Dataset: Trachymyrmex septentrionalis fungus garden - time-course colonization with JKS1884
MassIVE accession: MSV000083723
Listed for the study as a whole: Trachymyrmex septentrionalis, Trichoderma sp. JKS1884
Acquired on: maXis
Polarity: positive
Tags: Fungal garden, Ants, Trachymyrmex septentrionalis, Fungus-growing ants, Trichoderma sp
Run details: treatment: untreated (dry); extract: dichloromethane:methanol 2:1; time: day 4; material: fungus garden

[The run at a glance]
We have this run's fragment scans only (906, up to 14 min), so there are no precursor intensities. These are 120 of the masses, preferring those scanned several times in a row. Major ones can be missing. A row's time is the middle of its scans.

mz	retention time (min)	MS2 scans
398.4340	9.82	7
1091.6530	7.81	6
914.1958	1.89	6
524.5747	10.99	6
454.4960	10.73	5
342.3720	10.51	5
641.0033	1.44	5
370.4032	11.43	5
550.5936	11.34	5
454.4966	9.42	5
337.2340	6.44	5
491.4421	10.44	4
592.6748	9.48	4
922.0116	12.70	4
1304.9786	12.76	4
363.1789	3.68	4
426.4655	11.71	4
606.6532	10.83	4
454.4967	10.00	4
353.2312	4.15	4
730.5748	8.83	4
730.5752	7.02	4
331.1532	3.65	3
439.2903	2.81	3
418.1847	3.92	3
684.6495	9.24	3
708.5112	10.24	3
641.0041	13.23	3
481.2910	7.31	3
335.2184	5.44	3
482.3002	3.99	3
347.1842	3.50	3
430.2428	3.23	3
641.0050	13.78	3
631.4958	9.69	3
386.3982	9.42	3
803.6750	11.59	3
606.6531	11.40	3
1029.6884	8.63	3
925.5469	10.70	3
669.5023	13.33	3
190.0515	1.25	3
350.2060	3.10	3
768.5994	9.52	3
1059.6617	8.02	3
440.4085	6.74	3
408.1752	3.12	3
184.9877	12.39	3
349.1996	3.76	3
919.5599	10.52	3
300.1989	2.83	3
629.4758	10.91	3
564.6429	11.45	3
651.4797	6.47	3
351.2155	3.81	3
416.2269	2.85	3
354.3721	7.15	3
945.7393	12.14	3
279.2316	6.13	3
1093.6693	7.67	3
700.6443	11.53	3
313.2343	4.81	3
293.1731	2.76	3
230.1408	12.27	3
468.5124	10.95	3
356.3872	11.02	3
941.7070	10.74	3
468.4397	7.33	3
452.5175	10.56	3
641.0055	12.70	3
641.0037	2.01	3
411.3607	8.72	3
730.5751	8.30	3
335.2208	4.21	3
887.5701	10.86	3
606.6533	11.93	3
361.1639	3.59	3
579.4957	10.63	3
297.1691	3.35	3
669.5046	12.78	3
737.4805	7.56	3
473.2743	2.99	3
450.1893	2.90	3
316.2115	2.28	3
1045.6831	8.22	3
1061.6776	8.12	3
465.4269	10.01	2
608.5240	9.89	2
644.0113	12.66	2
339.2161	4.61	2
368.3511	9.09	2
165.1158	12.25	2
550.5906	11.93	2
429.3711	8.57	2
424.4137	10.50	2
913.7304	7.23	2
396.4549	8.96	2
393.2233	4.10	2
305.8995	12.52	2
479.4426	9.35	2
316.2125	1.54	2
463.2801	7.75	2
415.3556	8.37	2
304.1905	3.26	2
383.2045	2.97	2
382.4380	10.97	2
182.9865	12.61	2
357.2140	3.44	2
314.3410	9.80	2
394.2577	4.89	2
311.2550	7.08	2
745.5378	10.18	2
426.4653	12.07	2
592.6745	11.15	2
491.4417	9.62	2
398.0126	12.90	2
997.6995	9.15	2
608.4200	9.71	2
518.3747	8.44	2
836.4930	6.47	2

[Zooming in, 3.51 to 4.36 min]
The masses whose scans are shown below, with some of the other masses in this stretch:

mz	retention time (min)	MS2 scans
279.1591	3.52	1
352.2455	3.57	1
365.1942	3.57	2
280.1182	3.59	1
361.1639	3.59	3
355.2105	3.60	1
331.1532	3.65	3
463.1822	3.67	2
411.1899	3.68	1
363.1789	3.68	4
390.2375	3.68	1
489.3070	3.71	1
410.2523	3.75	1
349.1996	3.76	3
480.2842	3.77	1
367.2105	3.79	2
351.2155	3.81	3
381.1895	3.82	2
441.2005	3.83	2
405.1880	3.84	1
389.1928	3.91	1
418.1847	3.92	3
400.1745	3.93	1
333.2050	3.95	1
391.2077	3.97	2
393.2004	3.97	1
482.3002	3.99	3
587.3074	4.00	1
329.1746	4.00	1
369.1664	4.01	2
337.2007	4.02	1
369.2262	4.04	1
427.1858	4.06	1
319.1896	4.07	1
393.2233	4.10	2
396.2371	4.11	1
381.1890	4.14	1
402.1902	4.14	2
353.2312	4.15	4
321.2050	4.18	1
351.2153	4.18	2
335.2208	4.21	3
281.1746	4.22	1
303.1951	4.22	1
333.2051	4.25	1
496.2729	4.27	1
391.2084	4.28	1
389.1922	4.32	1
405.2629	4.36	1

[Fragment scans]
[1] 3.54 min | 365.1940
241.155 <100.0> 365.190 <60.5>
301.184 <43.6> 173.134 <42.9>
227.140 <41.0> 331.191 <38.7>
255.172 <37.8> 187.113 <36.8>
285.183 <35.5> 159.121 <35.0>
Small ions: 173.134 C13H17+.

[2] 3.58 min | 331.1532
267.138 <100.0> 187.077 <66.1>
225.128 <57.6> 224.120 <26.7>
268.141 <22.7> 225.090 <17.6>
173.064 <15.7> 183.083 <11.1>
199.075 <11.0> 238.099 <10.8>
Ion C19H23O5+, likely [M+H]+ of C19H22O5; structure open. Confidence 0.98.
Annotated peaks: 267.138 C18H19O2+ (CH2O2 + H2O lost) | 238.099 C16H14O2+• | 225.128 C16H17O+ | 224.120 C16H16O+• | 199.075 C13H11O2+ | 187.077 C12H11O2+

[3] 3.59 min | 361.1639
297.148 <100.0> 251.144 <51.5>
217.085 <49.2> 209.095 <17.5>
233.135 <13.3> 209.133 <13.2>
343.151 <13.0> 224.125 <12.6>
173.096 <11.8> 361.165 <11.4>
Ion C20H25O6+, likely [M+H]+ of C20H24O6; structure open. Confidence 0.91.
Annotated peaks: 361.165 C20H25O6+ precursor | 297.148 C19H21O3+ (CH2O2 + H2O lost) | 251.144 C18H19O+ | 233.135 C18H17+ | 209.133 C16H17+ | 173.096 C12H13O+

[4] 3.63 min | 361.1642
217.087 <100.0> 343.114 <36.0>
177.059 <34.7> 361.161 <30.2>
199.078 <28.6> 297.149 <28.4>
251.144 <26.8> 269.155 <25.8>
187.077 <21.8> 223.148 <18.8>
Ion C20H25O6+, likely [M+H]+ of C20H24O6; structure open. Confidence 0.75.
Annotated peaks: 297.149 C19H21O3+ (CH2O2 + H2O lost) | 269.155 C18H21O2+ (C2H4O4 lost) | 251.144 C18H19O+ | 223.148 C17H19+ | 217.087 C13H13O3+ | 199.078 C13H11O2+ | 187.077 C12H11O2+

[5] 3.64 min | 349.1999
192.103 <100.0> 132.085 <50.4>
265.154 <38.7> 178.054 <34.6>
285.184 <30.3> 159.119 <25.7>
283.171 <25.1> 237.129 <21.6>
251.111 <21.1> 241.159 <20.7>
Ion C20H29O5+, likely [M+H]+ of C20H28O5; structure open. Some main peaks are unassigned, so the spectrum may be mixed.

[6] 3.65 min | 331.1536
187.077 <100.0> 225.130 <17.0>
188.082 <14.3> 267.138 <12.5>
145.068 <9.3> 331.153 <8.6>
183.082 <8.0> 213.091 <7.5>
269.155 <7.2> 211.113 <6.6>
Ion C19H23O5+, likely [M+H]+ of C19H22O5; structure open. Confidence 0.87.
Annotated peaks: 331.153 C19H23O5+ precursor | 269.155 C18H21O2+ (CH2O3 lost) | 267.138 C18H19O2+ (CH2O2 + H2O lost) | 213.091 C14H13O2+ | 211.113 C15H15O+ | 187.077 C12H11O2+ | 183.082 C13H11O+

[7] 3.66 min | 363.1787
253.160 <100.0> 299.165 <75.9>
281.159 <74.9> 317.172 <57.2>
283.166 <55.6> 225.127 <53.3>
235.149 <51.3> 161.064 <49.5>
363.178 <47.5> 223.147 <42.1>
Ion C20H27O6+, likely [M+H]+ of C20H26O6; structure open.

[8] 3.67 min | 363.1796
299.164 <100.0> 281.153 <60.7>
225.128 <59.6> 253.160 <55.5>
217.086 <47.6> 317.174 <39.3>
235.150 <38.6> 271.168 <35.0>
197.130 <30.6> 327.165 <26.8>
Ion C20H27O6+, likely [M+H]+ of C20H26O6; structure open. Confidence 0.91.
Annotated peaks: 317.174 C19H25O4+ (CH2O2 lost) | 299.164 C19H23O3+ (CH2O2 + H2O lost) | 281.153 C19H21O2+ | 253.160 C18H21O+ | 235.150 C18H19+ | 225.128 C16H17O+ | 217.086 C13H13O3+

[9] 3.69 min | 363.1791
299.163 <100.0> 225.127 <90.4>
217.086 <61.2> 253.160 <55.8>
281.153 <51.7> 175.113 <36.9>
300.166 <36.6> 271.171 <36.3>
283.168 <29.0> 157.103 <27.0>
Ion C20H27O6+, likely [M+H]+ of C20H26O6; structure open. Confidence 0.84.
Annotated peaks: 271.171 C18H23O2+ (C2H4O4 lost) | 253.160 C18H21O+ | 225.127 C16H17O+ | 217.086 C13H13O3+ | 175.113 C12H15O+ | 157.103 C12H13+

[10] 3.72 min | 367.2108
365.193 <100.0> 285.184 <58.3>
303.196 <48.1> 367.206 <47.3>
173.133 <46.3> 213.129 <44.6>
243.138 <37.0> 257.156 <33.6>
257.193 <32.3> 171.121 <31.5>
Ion C20H31O6+, likely [M+H]+ of C20H30O6; structure open.

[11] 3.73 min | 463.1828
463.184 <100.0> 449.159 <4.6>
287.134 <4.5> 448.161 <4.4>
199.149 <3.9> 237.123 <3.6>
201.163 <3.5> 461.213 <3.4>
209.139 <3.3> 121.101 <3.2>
Tentative composition C24H28N2NaO6+. This ion alone may not settle the call. Confidence 0.77.
Annotated peaks: 463.184 C24H28N2NaO6+ precursor | 448.161 C23H25N2NaO6+• | 209.139 C9H21O5+ | 199.149 C15H19+ | 121.101 C9H13+

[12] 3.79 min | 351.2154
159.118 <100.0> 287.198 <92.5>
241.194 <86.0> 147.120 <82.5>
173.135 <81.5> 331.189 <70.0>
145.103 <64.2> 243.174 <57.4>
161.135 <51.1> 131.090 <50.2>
Ion C20H31O5+, likely [M+H]+ of C20H30O5; structure open.

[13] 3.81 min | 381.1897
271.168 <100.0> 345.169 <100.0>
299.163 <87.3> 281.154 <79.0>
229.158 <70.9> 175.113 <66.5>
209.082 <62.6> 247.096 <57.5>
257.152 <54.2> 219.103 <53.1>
Ion C20H29O7+, likely [M+H]+ of C20H28O7; structure open. Confidence 0.95.
Annotated peaks: 281.154 C19H21O2+ | 247.096 C14H15O4+ | 219.103 C13H15O3+ | 209.082 C11H13O4+ | 175.113 C12H15O+

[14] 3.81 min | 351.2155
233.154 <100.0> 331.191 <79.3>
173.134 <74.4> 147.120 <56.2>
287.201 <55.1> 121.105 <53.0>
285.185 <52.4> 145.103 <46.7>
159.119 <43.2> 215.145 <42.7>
Ion formula C20H31O5+; adduct and structure open. This scan alone may not settle the call.

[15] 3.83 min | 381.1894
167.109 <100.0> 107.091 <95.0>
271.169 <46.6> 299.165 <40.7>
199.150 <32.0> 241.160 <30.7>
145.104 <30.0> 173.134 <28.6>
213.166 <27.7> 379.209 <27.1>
Tentative composition C20H29O7+. This scan alone may not settle the call.

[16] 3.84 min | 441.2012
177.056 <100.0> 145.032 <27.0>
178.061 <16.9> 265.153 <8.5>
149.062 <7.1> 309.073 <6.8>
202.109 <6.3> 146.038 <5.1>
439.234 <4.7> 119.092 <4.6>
[M+H]+ of C24H28N2O6; a weak lead is Diferuloyl putrescine, COc1cc(C=CC(=O)NCCCCNC(=O)C=Cc2ccc(O)c(OC)c2)ccc1O or something close to it. Confidence 0.58.
Possible structures for C24H28N2O6 [M+H]+ (probability): Diferuloyl putrescine, COc1cc(C=CC(=O)NCCCCNC(=O)C=Cc2ccc(O)c(OC)c2)ccc1O: 41% | COc1cc(C=CC(=O)N(CCCCN)C(=O)C=Cc2ccc(O)c(OC)c2)ccc1O: 5% | not listed: 54%
Annotated peaks: 202.109 C9H16NO4+ | 177.056 C10H9O3+

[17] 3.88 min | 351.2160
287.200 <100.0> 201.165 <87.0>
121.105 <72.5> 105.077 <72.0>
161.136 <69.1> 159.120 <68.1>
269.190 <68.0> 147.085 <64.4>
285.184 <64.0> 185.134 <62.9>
Ion formula C20H31O5+; adduct and structure open. This scan alone may not settle the call.

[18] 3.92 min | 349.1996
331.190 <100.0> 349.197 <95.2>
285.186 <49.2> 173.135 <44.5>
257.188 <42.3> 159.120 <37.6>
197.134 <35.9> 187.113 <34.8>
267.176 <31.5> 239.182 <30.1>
Elutes with scan 10, and together they fit one molecule, C20H30O6, as [M+H]+ there and [M+H-H2O]+ here. Going by this scan only: Precursor loses CH2O2 + H2O to 285.186.

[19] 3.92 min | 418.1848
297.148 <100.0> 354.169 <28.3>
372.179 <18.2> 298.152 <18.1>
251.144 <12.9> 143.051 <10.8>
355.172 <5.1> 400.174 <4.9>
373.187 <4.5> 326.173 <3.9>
Ion formula C22H28NO7+; adduct and structure open. Confidence 0.97.
Annotated peaks: 354.169 C18H26O7+• | 297.148 C19H21O3+ | 251.144 C18H19O+

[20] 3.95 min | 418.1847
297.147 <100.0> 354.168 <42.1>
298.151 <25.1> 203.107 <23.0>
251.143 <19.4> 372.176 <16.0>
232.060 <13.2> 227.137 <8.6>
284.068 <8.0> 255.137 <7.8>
Tentative composition C22H28NO7+.

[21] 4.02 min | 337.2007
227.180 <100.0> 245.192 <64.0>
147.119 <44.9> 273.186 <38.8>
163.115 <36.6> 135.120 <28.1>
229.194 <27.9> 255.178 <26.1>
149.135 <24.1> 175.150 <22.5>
Tentative composition C19H29O5+. This scan alone may not settle the call.

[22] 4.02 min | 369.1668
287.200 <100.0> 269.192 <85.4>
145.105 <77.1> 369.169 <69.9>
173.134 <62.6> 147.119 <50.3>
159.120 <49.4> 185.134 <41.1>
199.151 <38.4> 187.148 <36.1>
Ion formula C20H26NaO5+; adduct and structure open. This scan alone may not settle the call.

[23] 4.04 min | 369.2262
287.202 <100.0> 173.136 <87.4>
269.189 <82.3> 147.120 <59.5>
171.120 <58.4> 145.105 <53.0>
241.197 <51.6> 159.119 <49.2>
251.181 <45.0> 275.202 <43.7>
Tentative composition C20H33O6+. This scan alone may not settle the call.

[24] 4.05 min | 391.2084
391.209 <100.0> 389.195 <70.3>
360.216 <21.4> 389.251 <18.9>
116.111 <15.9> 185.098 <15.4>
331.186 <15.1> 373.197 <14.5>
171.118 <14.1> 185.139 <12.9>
Tentative composition C20H32NaO6+.

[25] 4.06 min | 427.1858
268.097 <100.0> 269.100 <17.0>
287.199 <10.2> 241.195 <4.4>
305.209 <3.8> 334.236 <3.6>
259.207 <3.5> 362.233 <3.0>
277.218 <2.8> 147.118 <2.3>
Tentative composition C23H27N2O6+. This scan alone may not settle the call. Confidence 0.74.
Annotated peaks: 268.097 C16H14NO3+

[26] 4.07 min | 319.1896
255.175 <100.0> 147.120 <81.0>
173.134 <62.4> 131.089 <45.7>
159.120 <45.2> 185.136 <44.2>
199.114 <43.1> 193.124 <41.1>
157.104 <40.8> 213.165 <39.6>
Ion C19H27O4+, likely [M+H]+ of C19H26O4; structure open.

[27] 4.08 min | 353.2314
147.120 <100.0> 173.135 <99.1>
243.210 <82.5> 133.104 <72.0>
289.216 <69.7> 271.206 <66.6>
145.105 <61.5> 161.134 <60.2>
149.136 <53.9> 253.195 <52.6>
Ion formula C20H33O5+; adduct and structure open. This scan alone may not settle the call. Some main peaks are unassigned, so the spectrum may be mixed.

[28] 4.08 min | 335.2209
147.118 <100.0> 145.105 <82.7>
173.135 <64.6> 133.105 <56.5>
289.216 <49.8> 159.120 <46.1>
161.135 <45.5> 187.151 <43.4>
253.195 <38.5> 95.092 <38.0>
Ion formula C20H31O4+; adduct and structure open. This scan alone may not settle the call. Some main peaks are unassigned, so the spectrum may be mixed.

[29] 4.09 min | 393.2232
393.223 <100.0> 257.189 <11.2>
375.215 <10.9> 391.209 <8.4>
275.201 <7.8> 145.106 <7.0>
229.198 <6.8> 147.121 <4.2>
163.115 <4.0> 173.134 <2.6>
Precursor loses H2O to 375.215. Small ions: 173.134 C13H17+.

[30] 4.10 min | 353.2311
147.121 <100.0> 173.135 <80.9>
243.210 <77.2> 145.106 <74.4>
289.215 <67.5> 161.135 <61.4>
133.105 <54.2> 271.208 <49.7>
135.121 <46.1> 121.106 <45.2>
Tentative composition C20H33O5+. This scan alone may not settle the call. Some main peaks are unassigned, so the spectrum may be mixed.

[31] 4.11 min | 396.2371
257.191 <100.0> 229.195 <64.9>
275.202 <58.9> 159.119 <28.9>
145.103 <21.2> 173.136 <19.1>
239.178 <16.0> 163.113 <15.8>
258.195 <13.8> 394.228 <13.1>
Tentative composition C21H34NO6+. Confidence 0.85.
Annotated peaks: 275.202 C18H27O2+ | 257.191 C18H25O+ | 229.195 C17H25+ | 163.113 C11H15O+ | 159.119 C12H15+ | 145.103 C11H13+

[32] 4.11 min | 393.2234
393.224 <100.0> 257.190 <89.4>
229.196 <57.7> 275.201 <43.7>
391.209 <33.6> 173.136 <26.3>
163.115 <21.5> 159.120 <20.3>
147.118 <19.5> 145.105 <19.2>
Tentative composition C20H34NaO6+. This scan alone may not settle the call.

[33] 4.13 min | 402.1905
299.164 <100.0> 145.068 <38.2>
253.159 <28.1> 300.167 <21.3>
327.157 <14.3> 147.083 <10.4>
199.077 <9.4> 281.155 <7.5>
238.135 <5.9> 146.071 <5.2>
Tentative composition C22H28NO6+. Confidence 0.82.
Annotated peaks: 299.164 C19H23O3+ | 281.155 C19H21O2+ | 253.159 C18H21O+ | 199.077 C13H11O2+

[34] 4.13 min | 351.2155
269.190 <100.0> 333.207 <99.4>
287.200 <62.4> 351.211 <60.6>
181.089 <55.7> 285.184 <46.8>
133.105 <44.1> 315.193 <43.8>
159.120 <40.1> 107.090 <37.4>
Precursor loses H2O to 333.207.

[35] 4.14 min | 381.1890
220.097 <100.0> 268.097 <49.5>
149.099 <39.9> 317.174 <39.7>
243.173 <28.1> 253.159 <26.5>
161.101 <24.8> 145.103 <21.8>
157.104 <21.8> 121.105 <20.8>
Ion C20H29O7+, likely [M+H]+ of C20H28O7; structure open. Some main peaks are unassigned, so the spectrum may be mixed.

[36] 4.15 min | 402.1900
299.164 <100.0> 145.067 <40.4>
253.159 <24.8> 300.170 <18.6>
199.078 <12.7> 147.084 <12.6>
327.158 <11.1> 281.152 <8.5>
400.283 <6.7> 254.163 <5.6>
Tentative composition C22H28NO6+. This scan alone may not settle the call.

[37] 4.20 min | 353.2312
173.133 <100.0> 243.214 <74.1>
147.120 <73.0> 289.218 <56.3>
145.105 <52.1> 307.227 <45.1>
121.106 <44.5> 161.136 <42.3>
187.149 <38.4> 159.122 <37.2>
Ion formula C20H33O5+; adduct and structure open. This scan alone may not settle the call. Some main peaks are unassigned, so the spectrum may be mixed.

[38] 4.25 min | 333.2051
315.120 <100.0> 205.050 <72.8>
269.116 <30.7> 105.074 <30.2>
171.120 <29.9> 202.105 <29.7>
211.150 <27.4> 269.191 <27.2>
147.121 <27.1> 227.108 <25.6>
Ion C20H29O4+, likely [M+H]+ of C20H28O4; structure open. Some main peaks are unassigned, so the spectrum may be mixed.

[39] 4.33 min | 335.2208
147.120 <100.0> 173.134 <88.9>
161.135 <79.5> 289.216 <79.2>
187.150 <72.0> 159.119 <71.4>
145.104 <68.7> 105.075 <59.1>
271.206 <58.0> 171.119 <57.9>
Ion formula C20H31O4+; adduct and structure open. This scan alone may not settle the call. Some main peaks are unassigned, so the spectrum may be mixed.

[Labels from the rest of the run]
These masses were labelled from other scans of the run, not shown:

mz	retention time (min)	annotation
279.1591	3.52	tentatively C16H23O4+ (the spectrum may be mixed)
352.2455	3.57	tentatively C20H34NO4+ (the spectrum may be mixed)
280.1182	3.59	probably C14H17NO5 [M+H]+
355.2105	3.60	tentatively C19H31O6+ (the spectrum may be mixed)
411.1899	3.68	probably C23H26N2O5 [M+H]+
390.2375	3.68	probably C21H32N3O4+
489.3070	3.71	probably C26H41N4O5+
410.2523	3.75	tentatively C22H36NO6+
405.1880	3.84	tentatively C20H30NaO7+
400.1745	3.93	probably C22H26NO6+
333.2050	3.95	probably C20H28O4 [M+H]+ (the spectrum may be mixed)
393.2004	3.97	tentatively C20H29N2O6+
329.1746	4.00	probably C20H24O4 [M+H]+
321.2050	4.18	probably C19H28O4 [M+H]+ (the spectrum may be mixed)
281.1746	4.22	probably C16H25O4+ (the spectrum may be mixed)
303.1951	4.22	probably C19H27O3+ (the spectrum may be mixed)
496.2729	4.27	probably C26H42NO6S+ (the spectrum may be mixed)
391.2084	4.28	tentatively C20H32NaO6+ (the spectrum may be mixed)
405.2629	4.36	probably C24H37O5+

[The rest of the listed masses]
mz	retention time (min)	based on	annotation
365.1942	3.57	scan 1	unknown
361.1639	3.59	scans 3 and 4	probably C20H24O6 [M+H]+
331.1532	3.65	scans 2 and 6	probably C19H22O5 [M+H]+
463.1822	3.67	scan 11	tentatively C24H28N2NaO6+
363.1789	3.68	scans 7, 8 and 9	probably C20H26O6 [M+H]+
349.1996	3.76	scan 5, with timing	probably [M+H-H2O]+ of the molecule that gives 367.2105 (C20H30O6)
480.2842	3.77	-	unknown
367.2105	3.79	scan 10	probably C20H30O6 [M+H]+
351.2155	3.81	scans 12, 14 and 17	probably C20H30O5 [M+H]+
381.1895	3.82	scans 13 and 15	probably C20H28O7 [M+H]+
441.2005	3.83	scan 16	tentatively Diferuloyl putrescine or an isomer, C24H28N2O6 [M+H]+
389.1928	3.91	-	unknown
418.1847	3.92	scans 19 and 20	C22H28NO7+
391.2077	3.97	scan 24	tentatively C20H32NaO6+
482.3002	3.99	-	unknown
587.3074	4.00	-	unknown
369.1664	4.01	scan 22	probably C20H26NaO5+
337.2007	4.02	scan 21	tentatively C19H29O5+
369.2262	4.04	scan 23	tentatively C20H33O6+
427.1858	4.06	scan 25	tentatively C23H27N2O6+
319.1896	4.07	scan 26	probably C19H26O4 [M+H]+
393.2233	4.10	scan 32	tentatively C20H34NaO6+
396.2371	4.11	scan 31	tentatively C21H34NO6+
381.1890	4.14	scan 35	probably C20H28O7 [M+H]+ (the spectrum may be mixed)
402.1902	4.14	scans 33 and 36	tentatively C22H28NO6+
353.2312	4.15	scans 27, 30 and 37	probably C20H33O5+ (the spectrum may be mixed)
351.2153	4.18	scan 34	unknown
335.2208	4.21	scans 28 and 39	probably C20H31O4+ (the spectrum may be mixed)
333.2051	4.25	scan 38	probably C20H28O4 [M+H]+ (the spectrum may be mixed)
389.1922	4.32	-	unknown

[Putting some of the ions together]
- At 3.79 min, 2 masses probably come from one molecule, C20H30O6: 367.2105 [M+H]+ and 349.1996 [M+H-H2O]+.